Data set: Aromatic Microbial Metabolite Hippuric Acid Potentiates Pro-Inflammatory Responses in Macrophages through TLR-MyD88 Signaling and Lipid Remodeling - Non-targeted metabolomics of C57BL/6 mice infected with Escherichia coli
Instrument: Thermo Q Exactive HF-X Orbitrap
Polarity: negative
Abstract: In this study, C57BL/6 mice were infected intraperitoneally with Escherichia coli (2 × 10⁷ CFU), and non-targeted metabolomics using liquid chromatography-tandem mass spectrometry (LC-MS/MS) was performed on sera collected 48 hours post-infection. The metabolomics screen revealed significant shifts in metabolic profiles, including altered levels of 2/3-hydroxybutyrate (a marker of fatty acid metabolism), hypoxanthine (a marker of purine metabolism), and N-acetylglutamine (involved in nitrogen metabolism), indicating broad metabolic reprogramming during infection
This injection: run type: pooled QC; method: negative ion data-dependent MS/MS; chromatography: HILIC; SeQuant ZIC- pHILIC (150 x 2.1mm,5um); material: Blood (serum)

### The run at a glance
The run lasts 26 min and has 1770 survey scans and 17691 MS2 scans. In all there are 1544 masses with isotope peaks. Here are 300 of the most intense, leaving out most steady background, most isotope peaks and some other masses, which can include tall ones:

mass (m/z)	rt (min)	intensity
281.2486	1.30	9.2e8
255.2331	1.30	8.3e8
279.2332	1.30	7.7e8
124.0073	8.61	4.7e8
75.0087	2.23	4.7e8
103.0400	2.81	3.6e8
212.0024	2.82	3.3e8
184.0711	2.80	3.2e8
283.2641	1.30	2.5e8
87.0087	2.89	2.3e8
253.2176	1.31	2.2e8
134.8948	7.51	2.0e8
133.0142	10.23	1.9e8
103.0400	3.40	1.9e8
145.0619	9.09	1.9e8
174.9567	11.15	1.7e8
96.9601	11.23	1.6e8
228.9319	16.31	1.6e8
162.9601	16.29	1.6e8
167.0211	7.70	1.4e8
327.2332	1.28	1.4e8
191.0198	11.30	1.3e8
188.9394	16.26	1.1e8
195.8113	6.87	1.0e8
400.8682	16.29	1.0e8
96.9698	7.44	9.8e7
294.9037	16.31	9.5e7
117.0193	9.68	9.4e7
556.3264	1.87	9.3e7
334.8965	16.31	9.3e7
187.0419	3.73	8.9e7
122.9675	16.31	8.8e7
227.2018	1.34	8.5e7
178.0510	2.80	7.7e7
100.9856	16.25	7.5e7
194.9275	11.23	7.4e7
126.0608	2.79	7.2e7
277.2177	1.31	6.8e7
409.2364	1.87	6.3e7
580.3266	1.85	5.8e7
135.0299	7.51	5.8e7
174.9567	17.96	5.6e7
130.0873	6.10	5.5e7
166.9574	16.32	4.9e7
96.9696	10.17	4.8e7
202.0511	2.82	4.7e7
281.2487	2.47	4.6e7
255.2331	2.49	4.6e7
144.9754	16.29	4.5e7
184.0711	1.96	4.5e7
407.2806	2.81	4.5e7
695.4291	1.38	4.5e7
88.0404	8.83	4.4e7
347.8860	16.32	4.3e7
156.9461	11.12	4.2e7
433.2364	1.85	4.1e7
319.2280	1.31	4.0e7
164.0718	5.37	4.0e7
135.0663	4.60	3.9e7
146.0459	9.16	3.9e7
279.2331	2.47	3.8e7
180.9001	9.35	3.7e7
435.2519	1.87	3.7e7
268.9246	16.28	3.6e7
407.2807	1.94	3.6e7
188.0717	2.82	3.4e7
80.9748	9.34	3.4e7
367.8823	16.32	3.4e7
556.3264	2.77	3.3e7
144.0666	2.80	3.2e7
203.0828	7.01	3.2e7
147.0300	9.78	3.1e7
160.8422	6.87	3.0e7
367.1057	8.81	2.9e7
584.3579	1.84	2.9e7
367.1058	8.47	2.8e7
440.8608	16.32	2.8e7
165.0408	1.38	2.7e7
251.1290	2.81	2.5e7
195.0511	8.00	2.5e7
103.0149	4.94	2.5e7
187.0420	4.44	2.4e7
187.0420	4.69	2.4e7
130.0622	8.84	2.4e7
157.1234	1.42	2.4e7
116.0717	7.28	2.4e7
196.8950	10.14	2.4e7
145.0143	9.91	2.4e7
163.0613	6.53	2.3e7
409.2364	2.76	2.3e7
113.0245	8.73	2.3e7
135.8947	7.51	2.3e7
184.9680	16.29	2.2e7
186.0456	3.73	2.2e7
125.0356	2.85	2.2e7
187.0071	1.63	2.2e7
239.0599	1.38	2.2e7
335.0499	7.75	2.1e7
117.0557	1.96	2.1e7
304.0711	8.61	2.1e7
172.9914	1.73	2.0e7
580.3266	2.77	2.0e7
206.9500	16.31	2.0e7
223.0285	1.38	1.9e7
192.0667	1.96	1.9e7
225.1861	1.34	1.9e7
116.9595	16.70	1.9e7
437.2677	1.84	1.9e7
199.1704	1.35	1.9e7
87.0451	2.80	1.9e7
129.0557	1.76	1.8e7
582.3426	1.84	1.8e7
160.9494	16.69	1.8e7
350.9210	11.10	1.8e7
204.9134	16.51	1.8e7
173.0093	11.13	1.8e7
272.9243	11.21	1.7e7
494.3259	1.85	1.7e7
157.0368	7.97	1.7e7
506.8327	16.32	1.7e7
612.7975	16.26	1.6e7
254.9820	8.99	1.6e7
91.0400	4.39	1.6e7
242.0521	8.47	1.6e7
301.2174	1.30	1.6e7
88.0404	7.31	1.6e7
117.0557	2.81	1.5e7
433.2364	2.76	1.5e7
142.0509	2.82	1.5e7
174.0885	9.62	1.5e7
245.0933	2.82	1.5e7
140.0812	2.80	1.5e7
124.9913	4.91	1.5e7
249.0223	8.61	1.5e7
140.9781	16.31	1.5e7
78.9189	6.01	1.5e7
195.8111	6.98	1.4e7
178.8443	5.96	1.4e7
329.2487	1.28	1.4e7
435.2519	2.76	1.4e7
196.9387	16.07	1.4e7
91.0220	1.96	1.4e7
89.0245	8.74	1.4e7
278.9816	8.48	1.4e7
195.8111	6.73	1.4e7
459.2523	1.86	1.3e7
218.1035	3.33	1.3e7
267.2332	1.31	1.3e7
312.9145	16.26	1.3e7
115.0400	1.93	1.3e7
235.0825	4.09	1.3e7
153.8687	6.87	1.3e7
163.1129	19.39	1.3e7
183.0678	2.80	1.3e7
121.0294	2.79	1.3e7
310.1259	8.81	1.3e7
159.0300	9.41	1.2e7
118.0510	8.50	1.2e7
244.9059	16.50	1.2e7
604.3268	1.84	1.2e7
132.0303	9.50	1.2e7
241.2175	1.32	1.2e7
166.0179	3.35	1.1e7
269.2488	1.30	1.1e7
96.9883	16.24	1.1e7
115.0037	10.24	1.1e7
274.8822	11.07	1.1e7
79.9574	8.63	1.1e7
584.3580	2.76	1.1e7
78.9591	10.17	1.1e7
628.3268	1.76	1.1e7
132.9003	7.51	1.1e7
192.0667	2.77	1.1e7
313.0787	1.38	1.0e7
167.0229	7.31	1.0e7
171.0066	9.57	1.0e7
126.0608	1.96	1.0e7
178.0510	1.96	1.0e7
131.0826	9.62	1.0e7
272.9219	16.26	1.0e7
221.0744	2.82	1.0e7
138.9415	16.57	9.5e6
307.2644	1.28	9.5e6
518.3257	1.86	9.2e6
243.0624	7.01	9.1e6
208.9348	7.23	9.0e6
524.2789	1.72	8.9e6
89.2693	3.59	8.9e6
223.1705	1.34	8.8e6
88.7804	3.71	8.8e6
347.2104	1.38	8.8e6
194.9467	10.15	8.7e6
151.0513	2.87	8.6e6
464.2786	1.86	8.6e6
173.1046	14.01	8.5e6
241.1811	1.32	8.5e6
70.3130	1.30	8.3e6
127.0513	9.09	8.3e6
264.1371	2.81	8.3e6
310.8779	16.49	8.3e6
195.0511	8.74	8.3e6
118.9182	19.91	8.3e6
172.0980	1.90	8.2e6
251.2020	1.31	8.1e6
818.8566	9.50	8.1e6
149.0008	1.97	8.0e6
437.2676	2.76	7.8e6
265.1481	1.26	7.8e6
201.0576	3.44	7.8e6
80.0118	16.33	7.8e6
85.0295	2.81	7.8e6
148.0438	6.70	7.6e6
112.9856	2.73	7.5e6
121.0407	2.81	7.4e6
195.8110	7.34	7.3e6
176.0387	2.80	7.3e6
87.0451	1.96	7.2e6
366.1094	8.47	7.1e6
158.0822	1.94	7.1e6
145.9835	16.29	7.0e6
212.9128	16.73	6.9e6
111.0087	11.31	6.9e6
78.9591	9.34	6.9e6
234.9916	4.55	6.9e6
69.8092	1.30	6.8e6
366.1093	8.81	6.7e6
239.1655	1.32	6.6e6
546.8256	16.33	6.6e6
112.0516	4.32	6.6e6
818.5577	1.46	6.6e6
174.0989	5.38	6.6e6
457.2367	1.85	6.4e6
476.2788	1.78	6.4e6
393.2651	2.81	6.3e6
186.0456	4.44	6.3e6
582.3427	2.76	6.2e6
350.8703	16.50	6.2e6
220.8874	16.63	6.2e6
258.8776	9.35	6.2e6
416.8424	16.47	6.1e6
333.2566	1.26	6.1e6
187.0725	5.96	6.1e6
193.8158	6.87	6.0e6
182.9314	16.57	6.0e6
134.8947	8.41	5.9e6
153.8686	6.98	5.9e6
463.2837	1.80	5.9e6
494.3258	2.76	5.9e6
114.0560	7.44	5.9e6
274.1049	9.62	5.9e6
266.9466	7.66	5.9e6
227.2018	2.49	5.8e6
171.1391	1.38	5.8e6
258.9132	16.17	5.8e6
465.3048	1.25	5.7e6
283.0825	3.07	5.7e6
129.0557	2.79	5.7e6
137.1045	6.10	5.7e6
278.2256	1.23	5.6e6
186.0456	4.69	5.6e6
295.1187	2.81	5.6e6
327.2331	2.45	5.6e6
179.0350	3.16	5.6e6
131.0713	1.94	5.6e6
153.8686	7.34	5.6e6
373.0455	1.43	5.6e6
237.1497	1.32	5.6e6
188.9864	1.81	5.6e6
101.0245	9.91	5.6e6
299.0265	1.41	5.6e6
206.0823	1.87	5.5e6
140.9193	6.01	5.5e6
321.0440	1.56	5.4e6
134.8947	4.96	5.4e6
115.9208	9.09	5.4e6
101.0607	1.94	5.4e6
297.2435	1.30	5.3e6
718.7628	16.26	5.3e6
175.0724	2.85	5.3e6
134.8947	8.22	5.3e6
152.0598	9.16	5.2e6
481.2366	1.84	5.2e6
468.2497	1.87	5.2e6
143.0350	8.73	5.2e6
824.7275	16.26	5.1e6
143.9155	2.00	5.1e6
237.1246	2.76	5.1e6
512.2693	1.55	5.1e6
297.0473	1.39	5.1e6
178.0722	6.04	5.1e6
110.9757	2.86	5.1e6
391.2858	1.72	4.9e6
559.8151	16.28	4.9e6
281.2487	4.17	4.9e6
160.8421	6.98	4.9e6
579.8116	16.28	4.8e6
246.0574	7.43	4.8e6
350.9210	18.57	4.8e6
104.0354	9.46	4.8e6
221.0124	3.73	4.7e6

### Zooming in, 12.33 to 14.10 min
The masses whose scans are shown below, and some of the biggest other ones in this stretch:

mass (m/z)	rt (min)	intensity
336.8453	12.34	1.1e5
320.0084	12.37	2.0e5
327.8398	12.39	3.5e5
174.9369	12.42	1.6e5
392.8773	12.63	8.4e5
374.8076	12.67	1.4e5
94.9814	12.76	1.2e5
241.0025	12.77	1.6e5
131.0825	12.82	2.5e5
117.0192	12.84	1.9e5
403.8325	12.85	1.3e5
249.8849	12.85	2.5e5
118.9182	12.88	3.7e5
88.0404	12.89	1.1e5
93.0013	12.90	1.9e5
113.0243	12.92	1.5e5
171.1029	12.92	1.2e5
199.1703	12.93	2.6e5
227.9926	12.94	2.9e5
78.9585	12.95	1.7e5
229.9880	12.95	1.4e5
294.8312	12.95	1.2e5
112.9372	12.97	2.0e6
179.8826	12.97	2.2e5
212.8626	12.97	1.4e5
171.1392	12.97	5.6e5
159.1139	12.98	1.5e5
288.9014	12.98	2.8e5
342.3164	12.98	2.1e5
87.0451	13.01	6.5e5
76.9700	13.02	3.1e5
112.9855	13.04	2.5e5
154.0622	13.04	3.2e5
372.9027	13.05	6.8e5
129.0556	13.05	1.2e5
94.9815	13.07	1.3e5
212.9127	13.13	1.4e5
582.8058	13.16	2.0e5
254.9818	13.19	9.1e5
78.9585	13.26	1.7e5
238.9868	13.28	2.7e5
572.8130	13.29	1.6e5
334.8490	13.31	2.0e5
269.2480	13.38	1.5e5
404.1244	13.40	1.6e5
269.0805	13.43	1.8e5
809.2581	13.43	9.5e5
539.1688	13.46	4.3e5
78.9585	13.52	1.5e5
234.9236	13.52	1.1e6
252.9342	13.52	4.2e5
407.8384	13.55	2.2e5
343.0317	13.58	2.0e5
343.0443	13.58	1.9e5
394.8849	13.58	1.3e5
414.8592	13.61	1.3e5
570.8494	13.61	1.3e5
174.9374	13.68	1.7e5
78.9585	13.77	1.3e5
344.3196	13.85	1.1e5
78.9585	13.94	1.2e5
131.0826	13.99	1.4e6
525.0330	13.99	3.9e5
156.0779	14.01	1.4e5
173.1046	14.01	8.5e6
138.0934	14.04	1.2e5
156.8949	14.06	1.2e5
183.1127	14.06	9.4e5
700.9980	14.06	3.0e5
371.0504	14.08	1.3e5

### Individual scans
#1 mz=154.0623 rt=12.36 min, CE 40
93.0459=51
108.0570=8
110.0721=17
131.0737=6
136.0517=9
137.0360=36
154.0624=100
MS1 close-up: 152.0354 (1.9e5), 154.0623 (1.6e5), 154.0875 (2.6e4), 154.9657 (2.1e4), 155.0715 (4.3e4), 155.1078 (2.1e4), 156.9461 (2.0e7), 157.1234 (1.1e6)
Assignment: Composition C6H8N3O2-; not identified further. (p = 1.00). Class: Carboxylic acids and derivatives.
Fragment ions:
- 93.0459: C5H5N2- loss of CH3NO2
- 108.0570: C5H6N3- loss of CH2O2
- 110.0721: C5H8N3- loss of CO2
- 136.0517: C6H6N3O- loss of H2O
- 137.0360: C6H5N2O2- loss of NH3
- 154.0624: C6H8N3O2- (precursor)

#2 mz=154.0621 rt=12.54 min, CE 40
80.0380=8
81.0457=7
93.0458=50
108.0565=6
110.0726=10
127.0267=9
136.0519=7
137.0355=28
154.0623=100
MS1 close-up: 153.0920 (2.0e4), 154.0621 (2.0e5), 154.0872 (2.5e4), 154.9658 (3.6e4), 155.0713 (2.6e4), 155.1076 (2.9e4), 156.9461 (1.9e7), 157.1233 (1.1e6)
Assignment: C6H9N3O2, seen as [M-H]-. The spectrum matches histidine, NC(Cc1cnc[nH]1)C(=O)O (MSI level 2). Compound class: Organic acids and derivatives > Carboxylic acids and derivatives.
Fragment ions:
- 80.0380: C4H4N2-•
- 81.0457: C4H5N2- (piece *Cc1cnc[nH]1)
- 93.0458: C5H5N2- loss of CH3NO2
- 108.0565: C5H6N3- loss of CH2O2
- 110.0726: C5H8N3- loss of CO2
- 136.0519: C6H6N3O- loss of H2O
- 137.0355: C6H5N2O2- loss of NH3
- 154.0623: C6H8N3O2- (precursor)

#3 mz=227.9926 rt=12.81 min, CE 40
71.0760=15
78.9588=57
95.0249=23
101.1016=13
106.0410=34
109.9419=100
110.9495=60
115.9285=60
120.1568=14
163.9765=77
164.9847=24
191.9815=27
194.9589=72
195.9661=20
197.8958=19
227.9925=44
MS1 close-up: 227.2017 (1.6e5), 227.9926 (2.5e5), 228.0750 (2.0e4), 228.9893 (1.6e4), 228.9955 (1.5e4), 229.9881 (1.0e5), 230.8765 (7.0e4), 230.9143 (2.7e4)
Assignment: Likely inorganic or metal-containing ion. (p = 0.80)

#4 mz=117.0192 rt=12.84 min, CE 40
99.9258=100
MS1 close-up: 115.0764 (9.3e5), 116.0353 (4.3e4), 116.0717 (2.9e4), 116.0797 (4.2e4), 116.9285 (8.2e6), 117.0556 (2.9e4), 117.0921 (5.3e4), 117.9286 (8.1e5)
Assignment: Tentative composition C4H5O4-. The spectrum may be mixed.

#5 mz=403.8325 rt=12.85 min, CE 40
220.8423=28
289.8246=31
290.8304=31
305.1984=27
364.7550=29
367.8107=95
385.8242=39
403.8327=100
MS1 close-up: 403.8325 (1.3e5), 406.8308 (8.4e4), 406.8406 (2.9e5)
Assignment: Likely inorganic or metal-containing ion. (p = 0.80)

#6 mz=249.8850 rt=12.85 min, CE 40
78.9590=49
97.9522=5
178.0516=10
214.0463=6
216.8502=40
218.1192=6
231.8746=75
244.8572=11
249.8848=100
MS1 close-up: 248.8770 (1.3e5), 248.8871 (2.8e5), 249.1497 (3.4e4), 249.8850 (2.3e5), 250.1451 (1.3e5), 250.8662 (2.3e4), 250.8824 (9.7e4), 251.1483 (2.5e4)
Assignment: Likely inorganic or metal-containing ion. (p = 0.80)

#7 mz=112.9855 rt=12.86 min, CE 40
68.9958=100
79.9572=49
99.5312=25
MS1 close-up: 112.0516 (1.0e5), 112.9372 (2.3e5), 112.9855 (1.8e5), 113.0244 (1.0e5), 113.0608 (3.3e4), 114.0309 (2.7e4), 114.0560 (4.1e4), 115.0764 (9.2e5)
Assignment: Ion C2F3O2-, likely [M-H]- of C2HF3O2; structure open. (p = 0.76) Class: Carboxylic acids and derivatives. The spectrum may be mixed.
Structure candidates for C2HF3O2 [M-H]-, most likely first:
- Trifluoroacetic acid, O=C(O)C(F)(F)F (47%)
- 2,2-difluoro-2-hydroxyacetyl fluoride, O=C(F)C(O)(F)F (5%)
- 3,3,4-trifluorodioxetane, FC1OOC1(F)F (4%)
- none of these (44%)
Fragment ions:
- 68.9958: CF3- loss of CO2

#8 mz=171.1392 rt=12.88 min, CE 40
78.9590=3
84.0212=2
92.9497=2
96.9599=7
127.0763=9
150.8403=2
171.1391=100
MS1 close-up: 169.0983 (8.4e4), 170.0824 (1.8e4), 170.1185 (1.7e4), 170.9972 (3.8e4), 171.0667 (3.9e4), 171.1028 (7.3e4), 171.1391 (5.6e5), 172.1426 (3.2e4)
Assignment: Composition C10H19O2-; not identified further.

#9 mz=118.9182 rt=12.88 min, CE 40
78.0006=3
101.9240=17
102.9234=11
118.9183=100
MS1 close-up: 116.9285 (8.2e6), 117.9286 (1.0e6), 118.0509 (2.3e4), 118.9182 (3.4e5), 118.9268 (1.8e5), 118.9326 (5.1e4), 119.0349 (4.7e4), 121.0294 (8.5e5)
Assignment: Likely inorganic or metal-containing ion. This scan alone may not settle the call. (p = 0.78)

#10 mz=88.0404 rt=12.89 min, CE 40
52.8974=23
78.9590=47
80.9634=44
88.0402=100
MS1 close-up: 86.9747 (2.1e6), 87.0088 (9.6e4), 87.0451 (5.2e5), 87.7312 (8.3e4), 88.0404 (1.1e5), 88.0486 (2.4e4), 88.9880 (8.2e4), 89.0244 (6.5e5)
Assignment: Tentative composition C3H6NO2-. Much of the strong signal is not assigned to this ion. The spectrum may be mixed.

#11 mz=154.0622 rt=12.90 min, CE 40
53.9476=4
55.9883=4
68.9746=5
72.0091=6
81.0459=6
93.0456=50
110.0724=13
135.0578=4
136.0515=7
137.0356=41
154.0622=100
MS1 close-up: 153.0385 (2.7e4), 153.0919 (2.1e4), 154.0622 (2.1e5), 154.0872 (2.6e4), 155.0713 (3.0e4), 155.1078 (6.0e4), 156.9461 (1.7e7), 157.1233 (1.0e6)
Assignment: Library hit: histidine; C6H9N3O2; [M-H]-; NC(Cc1cnc[nH]1)C(=O)O. (Carboxylic acids and derivatives).
Fragment ions:
- 72.0091: C2H2NO2- loss of C4H6N2
- 81.0459: C4H5N2- (piece *Cc1cnc[nH]1)
- 93.0456: C5H5N2- loss of CH3NO2
- 110.0724: C5H8N3- loss of CO2
- 136.0515: C6H6N3O- loss of H2O
- 137.0356: C6H5N2O2- loss of NH3
- 154.0622: C6H8N3O2- (precursor)

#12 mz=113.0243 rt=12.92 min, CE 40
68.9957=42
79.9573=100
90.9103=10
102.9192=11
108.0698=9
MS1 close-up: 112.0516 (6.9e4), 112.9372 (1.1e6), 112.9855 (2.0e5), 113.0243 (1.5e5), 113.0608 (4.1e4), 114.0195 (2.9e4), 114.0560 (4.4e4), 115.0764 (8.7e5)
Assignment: Likely inorganic or metal-containing ion. (p = 0.65) The spectrum may be mixed.

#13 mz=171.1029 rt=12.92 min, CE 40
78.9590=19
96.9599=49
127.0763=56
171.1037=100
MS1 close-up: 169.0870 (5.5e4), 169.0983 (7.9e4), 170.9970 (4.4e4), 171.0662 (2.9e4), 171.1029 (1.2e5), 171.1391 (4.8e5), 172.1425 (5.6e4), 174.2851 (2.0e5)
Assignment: Tentative composition C9H15O3-. The spectrum may be mixed.

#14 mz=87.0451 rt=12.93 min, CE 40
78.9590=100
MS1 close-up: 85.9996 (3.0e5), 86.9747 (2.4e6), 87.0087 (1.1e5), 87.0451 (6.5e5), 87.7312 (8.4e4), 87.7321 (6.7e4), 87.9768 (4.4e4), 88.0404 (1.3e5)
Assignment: Tentative composition C4H7O2-. Much of the strong signal is not assigned to this ion. The spectrum may be mixed.

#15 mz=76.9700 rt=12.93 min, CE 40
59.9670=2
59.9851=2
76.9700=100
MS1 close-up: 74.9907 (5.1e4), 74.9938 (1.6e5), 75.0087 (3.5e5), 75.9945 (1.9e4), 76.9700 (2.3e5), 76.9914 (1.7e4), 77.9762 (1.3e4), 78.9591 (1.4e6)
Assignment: Likely inorganic or metal-containing ion. This scan alone may not settle the call. (p = 0.78)

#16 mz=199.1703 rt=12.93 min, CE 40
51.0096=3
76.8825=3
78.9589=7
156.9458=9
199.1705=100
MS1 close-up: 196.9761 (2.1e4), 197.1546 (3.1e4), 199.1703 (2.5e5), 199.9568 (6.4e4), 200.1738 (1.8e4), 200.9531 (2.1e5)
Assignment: Tentative composition C12H23O2-.

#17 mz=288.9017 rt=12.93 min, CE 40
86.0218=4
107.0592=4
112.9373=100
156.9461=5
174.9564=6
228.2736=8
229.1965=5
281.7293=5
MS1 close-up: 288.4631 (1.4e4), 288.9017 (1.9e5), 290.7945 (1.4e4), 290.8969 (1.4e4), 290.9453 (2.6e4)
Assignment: Likely inorganic or metal-containing ion. (p = 0.65)

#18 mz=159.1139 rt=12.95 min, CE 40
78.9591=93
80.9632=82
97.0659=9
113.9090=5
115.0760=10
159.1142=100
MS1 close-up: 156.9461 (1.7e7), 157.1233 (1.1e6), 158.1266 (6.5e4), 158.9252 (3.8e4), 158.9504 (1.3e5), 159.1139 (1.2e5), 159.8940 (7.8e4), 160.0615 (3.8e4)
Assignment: Tentative composition C7H15N2O2-. The spectrum may be mixed.

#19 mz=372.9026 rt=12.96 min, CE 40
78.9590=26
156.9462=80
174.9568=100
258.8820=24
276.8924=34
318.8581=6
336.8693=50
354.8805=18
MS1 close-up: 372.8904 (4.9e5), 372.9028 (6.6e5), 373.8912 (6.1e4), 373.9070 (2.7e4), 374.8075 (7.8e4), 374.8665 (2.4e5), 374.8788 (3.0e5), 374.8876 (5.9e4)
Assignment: Likely inorganic or metal-containing ion. (p = 0.80)

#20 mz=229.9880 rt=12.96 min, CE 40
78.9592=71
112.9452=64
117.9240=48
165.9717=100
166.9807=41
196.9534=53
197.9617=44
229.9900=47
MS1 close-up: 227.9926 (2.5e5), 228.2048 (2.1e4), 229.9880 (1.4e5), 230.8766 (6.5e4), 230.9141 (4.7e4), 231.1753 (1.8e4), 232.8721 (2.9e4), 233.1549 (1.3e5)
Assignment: Likely inorganic or metal-containing ion. (p = 0.65)

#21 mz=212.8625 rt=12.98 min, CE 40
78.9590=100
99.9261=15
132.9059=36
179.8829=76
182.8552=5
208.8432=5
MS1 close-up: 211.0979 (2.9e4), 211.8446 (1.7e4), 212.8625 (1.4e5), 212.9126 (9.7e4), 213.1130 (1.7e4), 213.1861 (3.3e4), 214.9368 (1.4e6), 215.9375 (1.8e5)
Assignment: Likely inorganic or metal-containing ion. (p = 0.65) The spectrum may be mixed.

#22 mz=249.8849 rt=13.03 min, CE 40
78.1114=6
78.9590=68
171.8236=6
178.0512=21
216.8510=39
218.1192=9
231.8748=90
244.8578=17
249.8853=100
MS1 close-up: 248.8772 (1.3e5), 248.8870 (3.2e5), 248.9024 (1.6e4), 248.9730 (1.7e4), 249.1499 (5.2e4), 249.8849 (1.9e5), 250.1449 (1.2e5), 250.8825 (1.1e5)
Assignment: Likely inorganic or metal-containing ion. (p = 0.80)

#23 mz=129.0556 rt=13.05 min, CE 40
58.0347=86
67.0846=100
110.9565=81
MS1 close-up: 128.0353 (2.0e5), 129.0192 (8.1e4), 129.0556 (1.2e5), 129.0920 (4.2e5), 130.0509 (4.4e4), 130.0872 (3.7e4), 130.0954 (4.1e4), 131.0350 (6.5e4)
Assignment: Tentative composition C6H9O3-. The spectrum may be mixed.

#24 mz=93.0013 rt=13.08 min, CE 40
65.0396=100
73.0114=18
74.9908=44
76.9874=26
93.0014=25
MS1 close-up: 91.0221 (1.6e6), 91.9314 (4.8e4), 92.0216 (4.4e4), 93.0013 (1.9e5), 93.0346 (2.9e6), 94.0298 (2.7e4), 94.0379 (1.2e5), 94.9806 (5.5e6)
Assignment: Tentative composition C2H5O2S-. This ion alone may not settle the call. The spectrum may be mixed.

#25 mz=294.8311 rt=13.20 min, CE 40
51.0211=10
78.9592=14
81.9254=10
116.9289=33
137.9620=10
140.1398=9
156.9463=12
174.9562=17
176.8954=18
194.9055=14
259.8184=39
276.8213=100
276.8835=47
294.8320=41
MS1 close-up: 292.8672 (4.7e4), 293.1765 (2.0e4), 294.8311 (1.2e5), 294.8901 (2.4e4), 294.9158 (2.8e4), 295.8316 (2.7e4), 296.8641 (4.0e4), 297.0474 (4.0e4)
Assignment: Likely inorganic or metal-containing ion. (p = 0.80)

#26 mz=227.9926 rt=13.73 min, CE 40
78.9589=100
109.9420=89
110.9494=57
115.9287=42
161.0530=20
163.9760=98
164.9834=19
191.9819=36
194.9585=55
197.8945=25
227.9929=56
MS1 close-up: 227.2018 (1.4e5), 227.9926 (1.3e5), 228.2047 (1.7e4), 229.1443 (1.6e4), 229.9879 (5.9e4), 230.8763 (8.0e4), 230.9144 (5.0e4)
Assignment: Likely inorganic or metal-containing ion. (p = 0.80)

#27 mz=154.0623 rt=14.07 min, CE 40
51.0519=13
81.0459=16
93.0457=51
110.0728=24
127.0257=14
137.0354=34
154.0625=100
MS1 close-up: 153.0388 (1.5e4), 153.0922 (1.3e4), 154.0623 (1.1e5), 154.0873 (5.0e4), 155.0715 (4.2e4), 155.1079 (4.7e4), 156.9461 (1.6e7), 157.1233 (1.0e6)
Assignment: Composition C6H8N3O2-; not identified further. (p = 1.00). Class: Carboxylic acids and derivatives.
Fragment ions:
- 81.0459: C4H5N2- loss of C2H3NO2
- 93.0457: C5H5N2- loss of CH3NO2
- 110.0728: C5H8N3- loss of CO2
- 137.0354: C6H5N2O2- loss of NH3
- 154.0625: C6H8N3O2- (precursor)

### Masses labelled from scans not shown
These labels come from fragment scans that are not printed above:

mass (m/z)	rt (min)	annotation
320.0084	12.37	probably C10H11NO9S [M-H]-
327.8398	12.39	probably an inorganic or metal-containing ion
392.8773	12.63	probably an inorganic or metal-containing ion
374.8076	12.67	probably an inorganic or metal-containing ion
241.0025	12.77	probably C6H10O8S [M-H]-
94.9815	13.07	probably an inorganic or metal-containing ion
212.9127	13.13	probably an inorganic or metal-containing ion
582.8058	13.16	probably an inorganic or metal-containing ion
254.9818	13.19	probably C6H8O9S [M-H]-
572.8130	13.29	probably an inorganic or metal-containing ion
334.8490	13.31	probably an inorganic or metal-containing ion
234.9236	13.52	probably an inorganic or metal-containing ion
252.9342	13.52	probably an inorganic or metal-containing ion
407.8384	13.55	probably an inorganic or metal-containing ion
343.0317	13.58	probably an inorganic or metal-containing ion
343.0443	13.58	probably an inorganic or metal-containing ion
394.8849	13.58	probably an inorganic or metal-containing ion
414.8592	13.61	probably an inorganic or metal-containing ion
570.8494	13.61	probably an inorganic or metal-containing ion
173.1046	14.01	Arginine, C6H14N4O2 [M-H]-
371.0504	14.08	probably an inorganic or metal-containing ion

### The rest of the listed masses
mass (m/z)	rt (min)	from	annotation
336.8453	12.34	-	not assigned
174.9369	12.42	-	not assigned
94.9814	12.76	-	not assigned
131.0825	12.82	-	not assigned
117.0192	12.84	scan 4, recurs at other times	tentatively C4H5O4- (the spectrum may be mixed) (perhaps background, or a peak's tail)
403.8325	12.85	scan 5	probably an inorganic or metal-containing ion
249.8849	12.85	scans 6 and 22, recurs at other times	probably an inorganic or metal-containing ion (perhaps background, or a peak's tail)
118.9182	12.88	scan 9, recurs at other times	probably an inorganic or metal-containing ion (perhaps background, or a peak's tail)
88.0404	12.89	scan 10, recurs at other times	tentatively C3H6NO2- (the spectrum may be mixed) (perhaps background, or a peak's tail)
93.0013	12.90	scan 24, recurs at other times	tentatively C2H5O2S- (the spectrum may be mixed) (perhaps background, or a peak's tail)
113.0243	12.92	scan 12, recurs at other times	probably an inorganic or metal-containing ion (perhaps background, or a peak's tail)
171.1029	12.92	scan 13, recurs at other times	tentatively C9H15O3- (the spectrum may be mixed) (perhaps background, or a peak's tail)
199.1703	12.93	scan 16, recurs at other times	tentatively C12H23O2- (perhaps background, or a peak's tail)
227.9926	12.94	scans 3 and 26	probably an inorganic or metal-containing ion
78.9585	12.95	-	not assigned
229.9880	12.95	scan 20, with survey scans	probably an isotope peak of 227.9926
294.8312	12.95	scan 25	probably an inorganic or metal-containing ion
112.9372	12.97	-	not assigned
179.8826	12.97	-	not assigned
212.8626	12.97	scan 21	probably an inorganic or metal-containing ion
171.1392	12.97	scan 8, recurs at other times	probably C10H19O2- (perhaps background, or a peak's tail)
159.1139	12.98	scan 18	tentatively C7H15N2O2- (the spectrum may be mixed)
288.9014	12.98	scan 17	probably an inorganic or metal-containing ion
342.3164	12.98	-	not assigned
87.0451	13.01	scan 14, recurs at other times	tentatively C4H7O2- (the spectrum may be mixed) (perhaps background, or a peak's tail)
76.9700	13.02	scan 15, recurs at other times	probably an inorganic or metal-containing ion (perhaps background, or a peak's tail)
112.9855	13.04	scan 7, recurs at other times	probably C2HF3O2 [M-H]- (the spectrum may be mixed) (perhaps background, or a peak's tail)
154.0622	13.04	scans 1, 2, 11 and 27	putatively histidine, C6H9N3O2 [M-H]-
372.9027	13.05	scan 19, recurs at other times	probably an inorganic or metal-containing ion (perhaps background, or a peak's tail)
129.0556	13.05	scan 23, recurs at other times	tentatively C6H9O3- (the spectrum may be mixed) (perhaps background, or a peak's tail)
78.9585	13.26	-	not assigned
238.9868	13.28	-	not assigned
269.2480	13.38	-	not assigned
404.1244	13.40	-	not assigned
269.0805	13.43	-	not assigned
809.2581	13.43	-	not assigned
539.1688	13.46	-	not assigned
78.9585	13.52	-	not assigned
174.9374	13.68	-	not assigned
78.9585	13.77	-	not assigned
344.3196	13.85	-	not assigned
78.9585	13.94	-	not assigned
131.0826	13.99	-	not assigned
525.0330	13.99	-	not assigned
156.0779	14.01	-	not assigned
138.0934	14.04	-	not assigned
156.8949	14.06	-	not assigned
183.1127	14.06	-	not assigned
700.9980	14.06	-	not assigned